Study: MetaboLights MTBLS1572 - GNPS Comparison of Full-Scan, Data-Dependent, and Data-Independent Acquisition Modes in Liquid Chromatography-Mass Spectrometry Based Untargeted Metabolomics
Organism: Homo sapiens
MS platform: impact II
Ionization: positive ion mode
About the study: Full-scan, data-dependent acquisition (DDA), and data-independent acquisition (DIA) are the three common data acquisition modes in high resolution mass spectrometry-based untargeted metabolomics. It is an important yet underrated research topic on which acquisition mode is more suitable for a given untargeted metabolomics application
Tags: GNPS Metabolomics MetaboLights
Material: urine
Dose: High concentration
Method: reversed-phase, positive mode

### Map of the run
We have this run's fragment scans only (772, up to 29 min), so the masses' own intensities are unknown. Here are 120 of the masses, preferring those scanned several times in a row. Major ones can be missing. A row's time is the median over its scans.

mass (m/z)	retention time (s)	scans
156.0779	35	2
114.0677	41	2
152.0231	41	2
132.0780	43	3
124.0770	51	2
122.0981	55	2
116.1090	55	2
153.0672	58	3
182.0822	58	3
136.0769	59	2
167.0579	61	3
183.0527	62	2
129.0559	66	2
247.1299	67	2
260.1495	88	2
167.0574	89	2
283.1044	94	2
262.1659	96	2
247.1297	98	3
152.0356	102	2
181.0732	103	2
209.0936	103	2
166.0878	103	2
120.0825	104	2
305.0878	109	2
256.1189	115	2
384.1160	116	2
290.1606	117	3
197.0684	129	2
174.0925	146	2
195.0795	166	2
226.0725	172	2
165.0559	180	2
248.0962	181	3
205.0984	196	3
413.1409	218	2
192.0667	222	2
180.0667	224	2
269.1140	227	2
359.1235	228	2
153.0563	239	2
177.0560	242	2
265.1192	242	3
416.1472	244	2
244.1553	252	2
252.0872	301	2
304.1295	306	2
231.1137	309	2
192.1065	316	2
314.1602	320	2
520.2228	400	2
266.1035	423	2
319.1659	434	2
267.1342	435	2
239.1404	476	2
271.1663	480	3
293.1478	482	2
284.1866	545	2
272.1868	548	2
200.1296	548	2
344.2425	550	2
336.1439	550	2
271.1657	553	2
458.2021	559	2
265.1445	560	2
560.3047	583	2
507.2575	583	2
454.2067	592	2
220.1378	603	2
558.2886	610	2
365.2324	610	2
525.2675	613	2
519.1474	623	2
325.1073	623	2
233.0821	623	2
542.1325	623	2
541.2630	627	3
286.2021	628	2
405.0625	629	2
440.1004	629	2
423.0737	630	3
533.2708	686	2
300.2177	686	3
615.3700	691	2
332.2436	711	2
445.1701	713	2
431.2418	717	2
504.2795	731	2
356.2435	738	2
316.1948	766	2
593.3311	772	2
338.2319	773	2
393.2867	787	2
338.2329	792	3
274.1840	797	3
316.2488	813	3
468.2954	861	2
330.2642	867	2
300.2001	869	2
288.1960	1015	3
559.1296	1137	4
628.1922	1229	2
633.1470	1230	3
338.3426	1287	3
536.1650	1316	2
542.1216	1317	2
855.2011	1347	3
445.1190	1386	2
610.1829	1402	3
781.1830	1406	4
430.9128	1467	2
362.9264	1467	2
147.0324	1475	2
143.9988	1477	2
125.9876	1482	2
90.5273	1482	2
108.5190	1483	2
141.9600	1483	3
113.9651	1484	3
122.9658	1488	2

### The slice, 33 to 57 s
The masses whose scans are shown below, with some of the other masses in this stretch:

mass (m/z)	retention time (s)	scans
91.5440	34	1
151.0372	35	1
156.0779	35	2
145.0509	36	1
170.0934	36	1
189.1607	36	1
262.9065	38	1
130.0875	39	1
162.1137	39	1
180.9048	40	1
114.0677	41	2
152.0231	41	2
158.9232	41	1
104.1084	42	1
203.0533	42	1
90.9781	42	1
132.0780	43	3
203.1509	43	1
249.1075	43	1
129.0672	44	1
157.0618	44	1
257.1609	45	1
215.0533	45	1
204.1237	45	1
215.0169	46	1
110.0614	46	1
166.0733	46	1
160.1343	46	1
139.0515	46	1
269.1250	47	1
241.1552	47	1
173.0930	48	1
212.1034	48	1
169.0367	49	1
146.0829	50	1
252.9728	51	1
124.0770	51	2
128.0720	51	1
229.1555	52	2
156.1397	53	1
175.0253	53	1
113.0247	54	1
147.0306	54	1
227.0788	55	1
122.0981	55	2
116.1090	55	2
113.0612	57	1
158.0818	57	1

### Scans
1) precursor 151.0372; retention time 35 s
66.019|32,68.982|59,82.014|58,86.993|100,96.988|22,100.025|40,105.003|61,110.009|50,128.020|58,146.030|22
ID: Probably not a sample metabolite as such: magnesium adduct ion, MgC5H7N2O2+. Estimated probability 0.59.

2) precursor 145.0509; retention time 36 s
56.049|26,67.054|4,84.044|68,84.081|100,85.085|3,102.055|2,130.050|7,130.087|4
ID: By mass alone: 84.081 C5H10N+, 56.049 C3H6N+. Often a marker: 84.081 (lysine or pipecolate immonium); isomers are possible. Formula: undetermined. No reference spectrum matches.

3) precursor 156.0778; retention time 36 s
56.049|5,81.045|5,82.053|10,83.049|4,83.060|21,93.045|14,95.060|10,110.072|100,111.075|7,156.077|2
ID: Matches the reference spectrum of histidine. Formula C6H9N3O2, ion [M+H]+, structure NC(Cc1c[nH]cn1)C(=O)O.
Assigned peaks:
- m/z 56.049 C3H6N+ loss of C3H4N2O2
- m/z 81.045 C4H5N2+ from *Cc1c[nH]cn1
- m/z 83.060 C4H7N2+ from *Cc1c[nH]cn1
- m/z 93.045 C5H5N2+ loss of CH5NO2
- m/z 95.060 C5H7N2+ loss of CH3NO2
- m/z 110.072 C5H8N3+ histidine immonium
- m/z 156.077 C6H10N3O2+ precursor

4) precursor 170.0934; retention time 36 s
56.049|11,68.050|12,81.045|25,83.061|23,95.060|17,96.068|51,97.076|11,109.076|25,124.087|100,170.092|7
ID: Likely 1-Methyl-L-histidine, Cn1cnc(CC(N)C(=O)O)c1 (C7H11N3O2, [M+H]+). Estimated probability 0.88. Likely class: Carboxylic acids and derivatives.
Assigned peaks:
- m/z 56.049 C3H6N+ loss of C4H6N2O2
- m/z 68.050 C4H6N+ loss of C3H6N2O2
- m/z 81.045 C4H5N2+ from *c1cn(C)cn1
- m/z 83.061 C4H7N2+ from *c1cn(C)cn1
- m/z 95.060 C5H7N2+ from *Cc1cn(C)cn1
- m/z 97.076 C5H9N2+ from *Cc1cn(C)cn1
- m/z 109.076 C6H9N2+ loss of CH3NO2
- m/z 124.087 C6H10N3+ loss of CH2O2
- m/z 170.092 C7H12N3O2+ precursor
Structure candidates for C7H11N3O2 [M+H]+, most likely first:
- 1-Methyl-L-histidine, Cn1cnc(CC(N)C(=O)O)c1: 0.88
- other: 0.12

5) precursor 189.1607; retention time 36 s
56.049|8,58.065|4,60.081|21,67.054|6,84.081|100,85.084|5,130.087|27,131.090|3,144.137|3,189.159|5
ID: Level 2: Nepsilon,nepsilon,nepsilon-trimethyllysine | C9H20N2O2 | [M+H]+ | C(N)(CCCC[N+](C)(C)C)C(=O)[O-] No standard was run, so an isomer is possible.
Assigned peaks:
- m/z 56.049 C3H6N+ loss of C6H15NO2
- m/z 60.081 C3H10N+ protonated trimethylamine
- m/z 67.054 C5H7+
- m/z 84.081 C5H10N+ loss of C4H11NO2
- m/z 130.087 C6H12NO2+ loss of C3H9N
- m/z 144.137 C8H18NO+ loss of CH3NO
- m/z 189.159 C9H21N2O2+ precursor

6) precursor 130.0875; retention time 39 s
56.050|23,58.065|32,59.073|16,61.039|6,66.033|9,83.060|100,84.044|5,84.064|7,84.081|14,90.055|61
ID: Ion C6H12NO2+, likely [M+H]+ of C6H11NO2; structure open. Estimated probability 0.91.
Assigned peaks:
- m/z 56.050 C3H6N+ loss of C3H6O2
- m/z 58.065 C3H8N+ loss of C3H4O2
- m/z 66.033 C4H4N+
- m/z 84.044 C4H6NO+ loss of C2H6O
- m/z 84.081 C5H10N+ loss of CH2O2
- m/z 90.055 C3H8NO2+ loss of C3H4
Structure candidates for C6H11NO2 [M+H]+, most likely first:
- Pipecolic acid, O=C(O)C1CCCCN1: 0.06
- 2-hydroxy-N-prop-1-en-2-ylpropanamide, C=C(C)NC(=O)C(C)O: 0.05
- 1-(azetidin-1-yl)-2-hydroxypropan-1-one, CC(O)C(=O)N1CCC1: 0.05
- other: 0.84

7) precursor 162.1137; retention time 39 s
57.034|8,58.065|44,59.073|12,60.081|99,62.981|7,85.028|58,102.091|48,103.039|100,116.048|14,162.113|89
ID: Composition C7H16NO3+; not identified further. Estimated probability 0.95. Likely class: Organonitrogen compounds. A better scan would help confirm this.
Assigned peaks:
- m/z 57.034 C3H5O+ loss of C4H11NO2
- m/z 58.065 C3H8N+ loss of C4H8O3
- m/z 60.081 C3H10N+ loss of C4H6O3
- m/z 85.028 C4H5O2+
- m/z 102.091 C5H12NO+ loss of C2H4O2
- m/z 103.039 C4H7O3+ loss of C3H9N
- m/z 162.113 C7H16NO3+ precursor

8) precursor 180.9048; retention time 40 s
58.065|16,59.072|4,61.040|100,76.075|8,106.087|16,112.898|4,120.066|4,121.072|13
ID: Formula: undetermined. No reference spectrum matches.

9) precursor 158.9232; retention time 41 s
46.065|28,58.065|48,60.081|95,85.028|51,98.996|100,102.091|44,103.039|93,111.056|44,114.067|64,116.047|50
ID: Formula: undetermined. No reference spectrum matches.

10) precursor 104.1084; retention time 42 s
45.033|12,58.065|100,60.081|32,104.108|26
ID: Composition C5H14NO+; not identified further. Estimated probability 0.94. Likely class: Organonitrogen compounds.
Assigned peaks:
- m/z 45.033 C2H5O+ loss of C3H9N
- m/z 58.065 C3H8N+ loss of C2H6O
- m/z 60.081 C3H10N+ loss of C2H4O
- m/z 104.108 C5H14NO+ precursor

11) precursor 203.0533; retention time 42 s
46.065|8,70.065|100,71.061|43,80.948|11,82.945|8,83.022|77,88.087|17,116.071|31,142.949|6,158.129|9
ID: By mass alone: 71.061 C3H7N2+. Formula: undetermined. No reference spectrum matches.

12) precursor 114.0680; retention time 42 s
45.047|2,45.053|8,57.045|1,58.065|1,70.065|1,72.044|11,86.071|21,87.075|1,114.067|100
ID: [M+H]+ of C4H7N3O; best candidate, uncertain: Creatinine, CN1CC(=O)NC1=N. Estimated probability 0.56.
Assigned peaks:
- m/z 58.065 C3H8N+ loss of CN2O
- m/z 72.044 C3H6NO+ loss of CH2N2
- m/z 86.071 C3H8N3+ loss of CO
- m/z 114.067 C4H8N3O+ precursor
Structure candidates for C4H7N3O [M+H]+, most likely first:
- Creatinine, CN1CC(=O)NC1=N: 0.56
- other: 0.44

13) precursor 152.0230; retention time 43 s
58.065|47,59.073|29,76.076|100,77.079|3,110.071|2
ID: Appears at about the same time as scan 12, and together they fit one molecule, C4H7N3O, as [M+H]+ there and [M+K]+ here. So this ion is probably C4H7KN3O+.

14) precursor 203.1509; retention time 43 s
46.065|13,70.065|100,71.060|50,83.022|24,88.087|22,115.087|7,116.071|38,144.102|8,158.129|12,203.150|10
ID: Ion C8H19N4O2+, likely [M+H]+ of C8H18N4O2; structure open. Estimated probability 0.96.
Assigned peaks:
- m/z 46.065 C2H8N+ loss of C6H11N3O2
- m/z 70.065 C4H8N+ loss of C4H11N3O2
- m/z 71.060 C3H7N2+ loss of C5H12N2O2
- m/z 88.087 C3H10N3+ loss of C5H9NO2
- m/z 115.087 C5H11N2O+ loss of C3H8N2O
- m/z 116.071 C5H10NO2+ loss of C3H9N3
- m/z 144.102 C7H14NO2+ loss of CH5N3
- m/z 158.129 C7H16N3O+ loss of CH3NO
- m/z 203.150 C8H19N4O2+ precursor

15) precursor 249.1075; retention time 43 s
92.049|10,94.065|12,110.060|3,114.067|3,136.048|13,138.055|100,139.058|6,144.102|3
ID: [2M+Na]+ of C4H7N3O; best candidate, uncertain: Creatinine, CN1CC(=O)NC1=N. Another ion of the same compound would help confirm this. Estimated probability 0.55.
Assigned peaks:
- m/z 136.048 C4H7N3NaO+ loss of C4H7N3O

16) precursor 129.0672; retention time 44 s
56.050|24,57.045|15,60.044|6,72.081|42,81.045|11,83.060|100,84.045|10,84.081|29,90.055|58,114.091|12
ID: Ion C5H9N2O2+, likely [M+H]+ of C5H8N2O2; structure open. Estimated probability 0.78. Likely class: Carboxylic acids and derivatives.
Assigned peaks:
- m/z 56.050 C3H6N+ loss of C2H3NO2
- m/z 57.045 C2H5N2+ loss of C3H4O2
- m/z 60.044 C2H6NO+ loss of C3H3NO
- m/z 81.045 C4H5N2+ loss of CH4O2
- m/z 83.060 C4H7N2+ loss of CH2O2
- m/z 84.045 C4H6NO+ loss of CH3NO
- m/z 90.055 C3H8NO2+ loss of C2HN

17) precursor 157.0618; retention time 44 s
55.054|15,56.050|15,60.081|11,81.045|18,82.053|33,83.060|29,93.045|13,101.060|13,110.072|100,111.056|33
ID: Ion C6H9N2O3+, likely [M+H]+ of C6H8N2O3; structure open. Estimated probability 0.99.
Assigned peaks:
- m/z 55.054 C4H7+ loss of C2H2N2O3
- m/z 56.050 C3H6N+ loss of C3H3NO3
- m/z 81.045 C4H5N2+ loss of C2H4O3
- m/z 83.060 C4H7N2+ loss of C2H2O3
- m/z 93.045 C5H5N2+ loss of CH2O2 + H2O
- m/z 101.060 C5H9O2+ loss of CN2O
- m/z 111.056 C5H7N2O+ loss of CH2O2
Structure candidates for C6H8N2O3 [M+H]+, most likely first:
- O=C(O)C(O)Cc1c[nH]cn1: 0.45
- other: 0.55

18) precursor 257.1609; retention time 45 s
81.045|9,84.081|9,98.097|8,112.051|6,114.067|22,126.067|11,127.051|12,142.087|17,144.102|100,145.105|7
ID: Best ion formula, uncertain: C11H21N4O3+. Estimated probability 0.51.
Assigned peaks:
- m/z 81.045 C4H5N2+ loss of C7H16N2O3
- m/z 84.081 C5H10N+ loss of C6H11N3O3
- m/z 98.097 C6H12N+ loss of C5H9N3O3
- m/z 112.051 C4H6N3O+ loss of C7H15NO2
- m/z 114.067 C4H8N3O+ loss of C7H13NO2
- m/z 126.067 C5H8N3O+ loss of C6H13NO2
- m/z 127.051 C5H7N2O2+ loss of C6H14N2O
- m/z 142.087 C7H12NO2+ loss of C4H9N3O
- m/z 144.102 C7H14NO2+ loss of C4H7N3O

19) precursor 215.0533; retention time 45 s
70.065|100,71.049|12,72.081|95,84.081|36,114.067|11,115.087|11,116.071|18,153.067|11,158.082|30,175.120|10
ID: Formula: undetermined. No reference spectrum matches.

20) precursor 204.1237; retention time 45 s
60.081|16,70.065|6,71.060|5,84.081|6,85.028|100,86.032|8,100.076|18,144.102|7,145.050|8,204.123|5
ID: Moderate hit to Acetylcarnitine, CC(=O)OC(CC(=O)O)C[N+](C)(C)C; C9H18NO4 as [M]+. The formula is firmer than the structure. In shorthand, CAR 2:0.
Assigned peaks:
- m/z 60.081 C3H10N+ loss of C6H8O4
- m/z 85.028 C4H5O2+ loss of C5H13NO2
- m/z 144.102 C7H14NO2+ loss of C2H4O2
- m/z 145.050 C6H9O4+ loss of C3H9N
- m/z 204.123 C9H18NO4+ precursor

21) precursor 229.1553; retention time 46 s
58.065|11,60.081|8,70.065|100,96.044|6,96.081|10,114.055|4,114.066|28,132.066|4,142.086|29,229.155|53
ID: Composition C11H21N2O3+; not identified further. Estimated probability 0.99. Likely class: Carboxylic acids and derivatives.
Assigned peaks:
- m/z 58.065 C3H8N+ loss of C8H13NO3
- m/z 60.081 C3H10N+ loss of C8H11NO3
- m/z 70.065 C4H8N+ loss of C7H13NO3
- m/z 96.044 C5H6NO+ loss of C6H15NO2
- m/z 96.081 C6H10N+ loss of C5H11NO3
- m/z 114.055 C5H8NO2+ loss of C6H13NO
- m/z 132.066 C5H10NO3+ loss of C6H11N
- m/z 142.086 C7H12NO2+ loss of C4H9NO
- m/z 229.155 C11H21N2O3+ precursor

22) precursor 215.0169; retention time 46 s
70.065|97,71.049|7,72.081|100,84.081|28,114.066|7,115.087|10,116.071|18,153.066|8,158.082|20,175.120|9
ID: Formula: undetermined. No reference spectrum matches.

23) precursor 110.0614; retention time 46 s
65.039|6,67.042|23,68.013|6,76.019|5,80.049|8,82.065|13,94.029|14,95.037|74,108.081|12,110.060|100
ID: Composition C6H8NO+; not identified further. Estimated probability 0.92.
Assigned peaks:
- m/z 65.039 C5H5+ loss of CH3NO
- m/z 68.013 C3H2NO+ loss of C3H6
- m/z 80.049 C5H6N+ loss of CH2O
- m/z 82.065 C5H8N+ loss of CO
- m/z 94.029 C5H4NO+ loss of CH4
- m/z 110.060 C6H8NO+ precursor

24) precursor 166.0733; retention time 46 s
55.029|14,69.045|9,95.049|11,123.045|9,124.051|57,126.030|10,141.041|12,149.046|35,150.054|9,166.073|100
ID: [M+H]+ of C6H7N5O; best candidate, uncertain: 7-MeG, Cn1cnc2nc(N)nc(O)c21. Estimated probability 0.66.
Assigned peaks:
- m/z 55.029 C2H3N2+ loss of C4H5N3O
- m/z 69.045 C3H5N2+ loss of C3H3N3O
- m/z 124.051 C5H6N3O+ loss of CH2N2
- m/z 149.046 C6H5N4O+ loss of NH3
- m/z 166.073 C6H8N5O+ precursor
Structure candidates for C6H7N5O [M+H]+, most likely first:
- 7-MeG, Cn1cnc2nc(N)nc(O)c21: 0.66
- 9-Methylguanine, Cn1cnc2c(O)nc(N)nc21: 0.09
- 1,6-diamino-5H-imidazo[4,5-c]pyridin-4-one, Nc1cc2c(ncn2N)c(=O)[nH]1: 0.03
- other: 0.22

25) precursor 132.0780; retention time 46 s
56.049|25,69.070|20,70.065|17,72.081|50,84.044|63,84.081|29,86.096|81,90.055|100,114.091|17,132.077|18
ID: [M+H]+ of C4H9N3O2; best candidate, uncertain: Creatine, CN(CC(=O)O)C(=N)N.

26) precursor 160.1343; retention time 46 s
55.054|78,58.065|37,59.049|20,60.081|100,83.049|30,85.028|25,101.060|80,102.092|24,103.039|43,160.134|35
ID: [M]+ of C8H18NO2; best candidate, uncertain: (2-hydroxy-4-oxopentyl)-trimethylazanium, CC(=O)CC(O)C[N+](C)(C)C. Estimated probability 0.54.
Assigned peaks:
- m/z 55.054 C4H7+ loss of C4H11NO2
- m/z 58.065 C3H8N+ loss of C5H10O2
- m/z 59.049 C3H7O+ loss of C5H11NO
- m/z 60.081 C3H10N+ loss of C5H8O2
- m/z 83.049 C5H7O+
- m/z 85.028 C4H5O2+
- m/z 101.060 C5H9O2+ loss of C3H9N
- m/z 102.092 C5H12NO+ loss of C3H6O
- m/z 160.134 C8H18NO2+ precursor
Structure candidates, most likely first:
- (2-hydroxy-4-oxopentyl)-trimethylazanium, CC(=O)CC(O)C[N+](C)(C)C as [M]+: 0.54
- 4-aminovaleric acid betaine, CC(CCC(=O)[O-])[N+](C)(C)C as [M+H]+: 0.04
- other: 0.42

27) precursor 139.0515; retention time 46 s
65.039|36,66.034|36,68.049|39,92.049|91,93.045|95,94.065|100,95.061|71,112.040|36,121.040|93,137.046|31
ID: Ion C6H7N2O2+, likely [M+H]+ of C6H6N2O2; structure open. Estimated probability 0.94.
Assigned peaks:
- m/z 65.039 C5H5+ loss of CH2N2O2
- m/z 66.034 C4H4N+ loss of C2H3NO2
- m/z 68.049 C4H6N+ loss of C2HNO2
- m/z 93.045 C5H5N2+ loss of CH2O2
- m/z 95.061 C5H7N2+ loss of CO2
- m/z 112.040 C5H6NO2+ loss of HCN
- m/z 121.040 C6H5N2O+ loss of H2O
Structure candidates for C6H6N2O2 [M+H]+, most likely first:
- Urocanic acid, O=C(O)C=Cc1cnc[nH]1: 0.38
- 3-imino-4H-pyridine-2-carboxylic acid, N=C1CC=CN=C1C(=O)O: 0.03
- 4H-diazepine-7-carboxylic acid, O=C(O)C1=NN=CCC=C1: 0.03
- other: 0.56

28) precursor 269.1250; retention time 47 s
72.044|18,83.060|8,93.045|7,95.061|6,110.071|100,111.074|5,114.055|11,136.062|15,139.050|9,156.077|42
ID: [M+H]+ of N-Acetyl-L-carnosine (C11H16N4O4); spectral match. O=C(CCNC(C)=O)NC(Cc1cnc[nH]1)C(=O)O Isomers are not excluded. Belongs to Organic acids and derivatives > Peptidomimetics.
Assigned peaks:
- m/z 72.044 C3H6NO+ loss of C8H11N3O3
- m/z 83.060 C4H7N2+ from *Cc1cnc[nH]1
- m/z 93.045 C5H5N2+ loss of C6H12N2O4
- m/z 95.061 C5H7N2+ loss of C6H10N2O4
- m/z 110.071 C5H8N3+ histidine immonium
- m/z 114.055 C5H8NO2+ from *C(=O)CCNC(C)=O
- m/z 156.077 C6H10N3O2+ from *NC(Cc1cnc[nH]1)C(=O)O

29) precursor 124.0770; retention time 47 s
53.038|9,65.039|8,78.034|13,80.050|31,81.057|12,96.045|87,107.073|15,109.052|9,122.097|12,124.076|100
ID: Composition C7H10NO+; not identified further. Estimated probability 1.00. Likely class: Pyridines and derivatives.
Assigned peaks:
- m/z 53.038 C4H5+ loss of C3H5NO
- m/z 65.039 C5H5+ loss of C2H5NO
- m/z 78.034 C5H4N+ loss of C2H6O
- m/z 80.050 C5H6N+ loss of C2H4O
- m/z 96.045 C5H6NO+ loss of C2H4
- m/z 124.076 C7H10NO+ precursor

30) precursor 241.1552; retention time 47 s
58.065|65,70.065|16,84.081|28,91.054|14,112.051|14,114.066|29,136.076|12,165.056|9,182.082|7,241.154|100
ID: Precursor loses C3H9N to 182.082. By mass alone: 84.081 C5H10N+, 70.065 C4H8N+, 58.065 C3H8N+. Often a marker: 84.081 (lysine or pipecolate immonium), 70.065 (proline immonium); isomers are possible. Formula candidates: C12H21N2O3+ 0.34. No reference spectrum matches.

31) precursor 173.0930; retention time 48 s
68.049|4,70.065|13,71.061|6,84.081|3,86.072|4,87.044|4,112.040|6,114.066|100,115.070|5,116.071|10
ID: Best ion formula, uncertain: C7H13N2O3+. Estimated probability 0.84.
Assigned peaks:
- m/z 70.065 C4H8N+ loss of C3H5NO3
- m/z 71.061 C3H7N2+ loss of C4H6O3
- m/z 87.044 C4H7O2+ loss of C3H6N2O
- m/z 112.040 C5H6NO2+ loss of C2H7NO

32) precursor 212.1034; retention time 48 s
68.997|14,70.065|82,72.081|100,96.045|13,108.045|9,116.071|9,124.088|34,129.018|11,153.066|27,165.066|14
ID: Ion C9H14N3O3+, likely [M+H]+ of C9H13N3O3; structure open. Estimated probability 0.99. Likely class: Carboxylic acids and derivatives.
Assigned peaks:
- m/z 68.997 C3HO2+ loss of C6H13N3O
- m/z 70.065 C4H8N+ loss of C5H6N2O3
- m/z 72.081 C4H10N+ loss of C5H4N2O3
- m/z 96.045 C5H6NO+ loss of C4H8N2O2
- m/z 108.045 C6H6NO+ loss of C3H8N2O2
- m/z 116.071 C5H10NO2+ loss of C4H4N2O
- m/z 124.088 C6H10N3+ loss of C3H4O3
- m/z 153.066 C7H9N2O2+ loss of C2H5NO
- m/z 165.066 C8H9N2O2+ loss of CH5NO

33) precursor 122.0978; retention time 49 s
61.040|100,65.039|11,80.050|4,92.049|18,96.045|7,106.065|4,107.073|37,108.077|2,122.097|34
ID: Best ion formula, uncertain: C8H12N+.

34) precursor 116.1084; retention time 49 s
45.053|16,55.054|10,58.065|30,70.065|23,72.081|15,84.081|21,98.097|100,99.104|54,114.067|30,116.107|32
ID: Composition C6H14NO+; not identified further. Estimated probability 0.92.
Assigned peaks:
- m/z 55.054 C4H7+ loss of C2H7NO
- m/z 58.065 C3H8N+ loss of C3H6O
- m/z 70.065 C4H8N+ loss of C2H6O
- m/z 72.081 C4H10N+ loss of C2H4O
- m/z 84.081 C5H10N+ loss of CH4O
- m/z 98.097 C6H12N+ loss of H2O
- m/z 116.107 C6H14NO+ precursor

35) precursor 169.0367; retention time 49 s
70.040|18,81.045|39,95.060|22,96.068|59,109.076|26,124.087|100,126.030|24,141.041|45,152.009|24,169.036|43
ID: Composition C5H5N4O3+; not identified further. Much of the strong signal is not assigned to this ion.

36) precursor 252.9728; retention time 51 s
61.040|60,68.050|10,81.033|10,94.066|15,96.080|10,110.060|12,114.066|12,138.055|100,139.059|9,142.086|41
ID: Formula: undetermined. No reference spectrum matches.

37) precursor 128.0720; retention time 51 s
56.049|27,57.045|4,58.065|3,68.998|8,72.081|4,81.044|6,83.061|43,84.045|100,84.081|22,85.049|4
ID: Best ion formula, uncertain: C6H10NO2+. Another ion of the same compound would help confirm this. Estimated probability 0.64.
Assigned peaks:
- m/z 56.049 C3H6N+ loss of C3H4O2
- m/z 68.998 C3HO2+ loss of C3H9N
- m/z 84.045 C4H6NO+ loss of C2H4O
- m/z 84.081 C5H10N+ loss of CO2

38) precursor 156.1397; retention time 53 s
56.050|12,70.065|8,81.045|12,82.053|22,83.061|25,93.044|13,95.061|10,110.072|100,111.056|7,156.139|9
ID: By mass alone: 70.065 C4H8N+, 56.050 C3H6N+. Formula candidates: C9H18NO+ 0.37. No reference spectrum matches.

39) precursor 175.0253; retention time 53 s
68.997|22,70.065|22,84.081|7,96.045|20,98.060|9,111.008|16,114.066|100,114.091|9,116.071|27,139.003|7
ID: Precursor loses CH2O2 + H2O to 111.008. By mass alone: 70.065 C4H8N+. Often a marker: 70.065 (proline immonium); isomers are possible. Formula: undetermined. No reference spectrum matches.

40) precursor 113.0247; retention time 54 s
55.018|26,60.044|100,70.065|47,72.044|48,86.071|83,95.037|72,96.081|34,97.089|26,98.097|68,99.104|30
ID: By mass alone: 55.018 C3H3O+. Formula: undetermined. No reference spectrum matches.

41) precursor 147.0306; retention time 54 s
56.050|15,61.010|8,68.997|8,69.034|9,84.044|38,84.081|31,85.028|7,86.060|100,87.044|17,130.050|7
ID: By mass alone: 86.060 C4H8NO+, 56.050 C3H6N+. Formula: undetermined. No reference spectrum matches.

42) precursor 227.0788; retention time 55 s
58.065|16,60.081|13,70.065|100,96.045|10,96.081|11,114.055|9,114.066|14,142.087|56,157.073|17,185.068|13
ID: Ion C8H11N4O4+, likely [M+H]+ of C8H10N4O4; structure open. Estimated probability 0.87.
Assigned peaks:
- m/z 58.065 C3H8N+ loss of C5H3N3O4
- m/z 70.065 C4H8N+ loss of C4H3N3O4
- m/z 96.045 C5H6NO+ loss of C3H5N3O3
- m/z 96.081 C6H10N+ loss of C2HN3O4
- m/z 114.055 C5H8NO2+ loss of C3H3N3O2
- m/z 114.066 C4H8N3O+ loss of C4H3NO3
- m/z 157.073 C5H9N4O2+ loss of C3H2O2
- m/z 185.068 C6H9N4O3+ loss of C2H2O
Structure candidates for C8H10N4O4 [M+H]+, most likely first:
- 5-Acetylamino-6-formylamino-3-methyluracil, CC(=O)Nc1c(NC=O)[nH]c(=O)n(C)c1=O: 0.32
- CC(=O)Nc1[nH]c(=O)n(C)c(=O)c1NC=O: 0.18
- other: 0.50

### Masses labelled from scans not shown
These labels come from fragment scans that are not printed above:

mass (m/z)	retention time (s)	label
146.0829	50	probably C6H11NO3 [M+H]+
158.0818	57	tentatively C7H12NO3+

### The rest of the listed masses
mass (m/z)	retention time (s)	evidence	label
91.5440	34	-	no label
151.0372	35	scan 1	probably a magnesium adduct ion
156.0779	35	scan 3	putatively histidine, C6H9N3O2 [M+H]+
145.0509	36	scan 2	no label
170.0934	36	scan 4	likely 1-Methyl-L-histidine, C7H11N3O2 [M+H]+
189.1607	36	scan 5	putatively Nepsilon,nepsilon,nepsilon-trimethyllysine, C9H20N2O2 [M+H]+
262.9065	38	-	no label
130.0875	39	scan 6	probably C6H11NO2 [M+H]+
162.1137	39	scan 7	probably C7H16NO3+
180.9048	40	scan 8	no label
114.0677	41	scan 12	tentatively Creatinine, C4H7N3O [M+H]+
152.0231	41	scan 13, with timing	probably [M+K]+ of the molecule that gives 114.0677 (tentatively Creatinine)
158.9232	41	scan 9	no label
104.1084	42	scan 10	C5H14NO+
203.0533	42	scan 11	no label
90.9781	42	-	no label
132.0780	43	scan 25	tentatively Creatine, C4H9N3O2 [M+H]+
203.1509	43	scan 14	probably C8H18N4O2 [M+H]+
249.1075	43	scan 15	tentatively Creatinine, C4H7N3O [2M+Na]+
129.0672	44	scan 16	probably C5H8N2O2 [M+H]+
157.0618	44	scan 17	probably C6H8N2O3 [M+H]+
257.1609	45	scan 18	tentatively C11H21N4O3+
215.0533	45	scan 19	no label
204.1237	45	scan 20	tentatively Acetylcarnitine or an isomer, C9H18NO4 [M]+
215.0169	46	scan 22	no label
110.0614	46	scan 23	C6H8NO+
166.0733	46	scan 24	tentatively 7-MeG, C6H7N5O [M+H]+
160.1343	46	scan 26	tentatively (2-hydroxy-4-oxopentyl)-trimethylazanium, C8H18NO2 [M]+
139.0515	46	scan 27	probably C6H6N2O2 [M+H]+
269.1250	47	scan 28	putatively N-Acetyl-L-carnosine, C11H16N4O4 [M+H]+
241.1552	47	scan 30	no label
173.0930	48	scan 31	tentatively C7H13N2O3+
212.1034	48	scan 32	probably C9H13N3O3 [M+H]+
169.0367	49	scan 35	probably C5H5N4O3+ (the spectrum may be mixed)
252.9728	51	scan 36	no label
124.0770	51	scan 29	C7H10NO+
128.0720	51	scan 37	tentatively C6H10NO2+
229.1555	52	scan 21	C11H21N2O3+
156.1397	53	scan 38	no label
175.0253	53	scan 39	no label
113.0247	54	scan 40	no label
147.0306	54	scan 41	no label
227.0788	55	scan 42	probably C8H10N4O4 [M+H]+
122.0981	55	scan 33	tentatively C8H12N+
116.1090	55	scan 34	C6H14NO+
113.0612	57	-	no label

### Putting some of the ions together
- At 41 s, 2 masses probably come from one molecule, tentatively Creatinine (C4H7N3O): 114.0677 [M+H]+ and 152.0231 [M+K]+.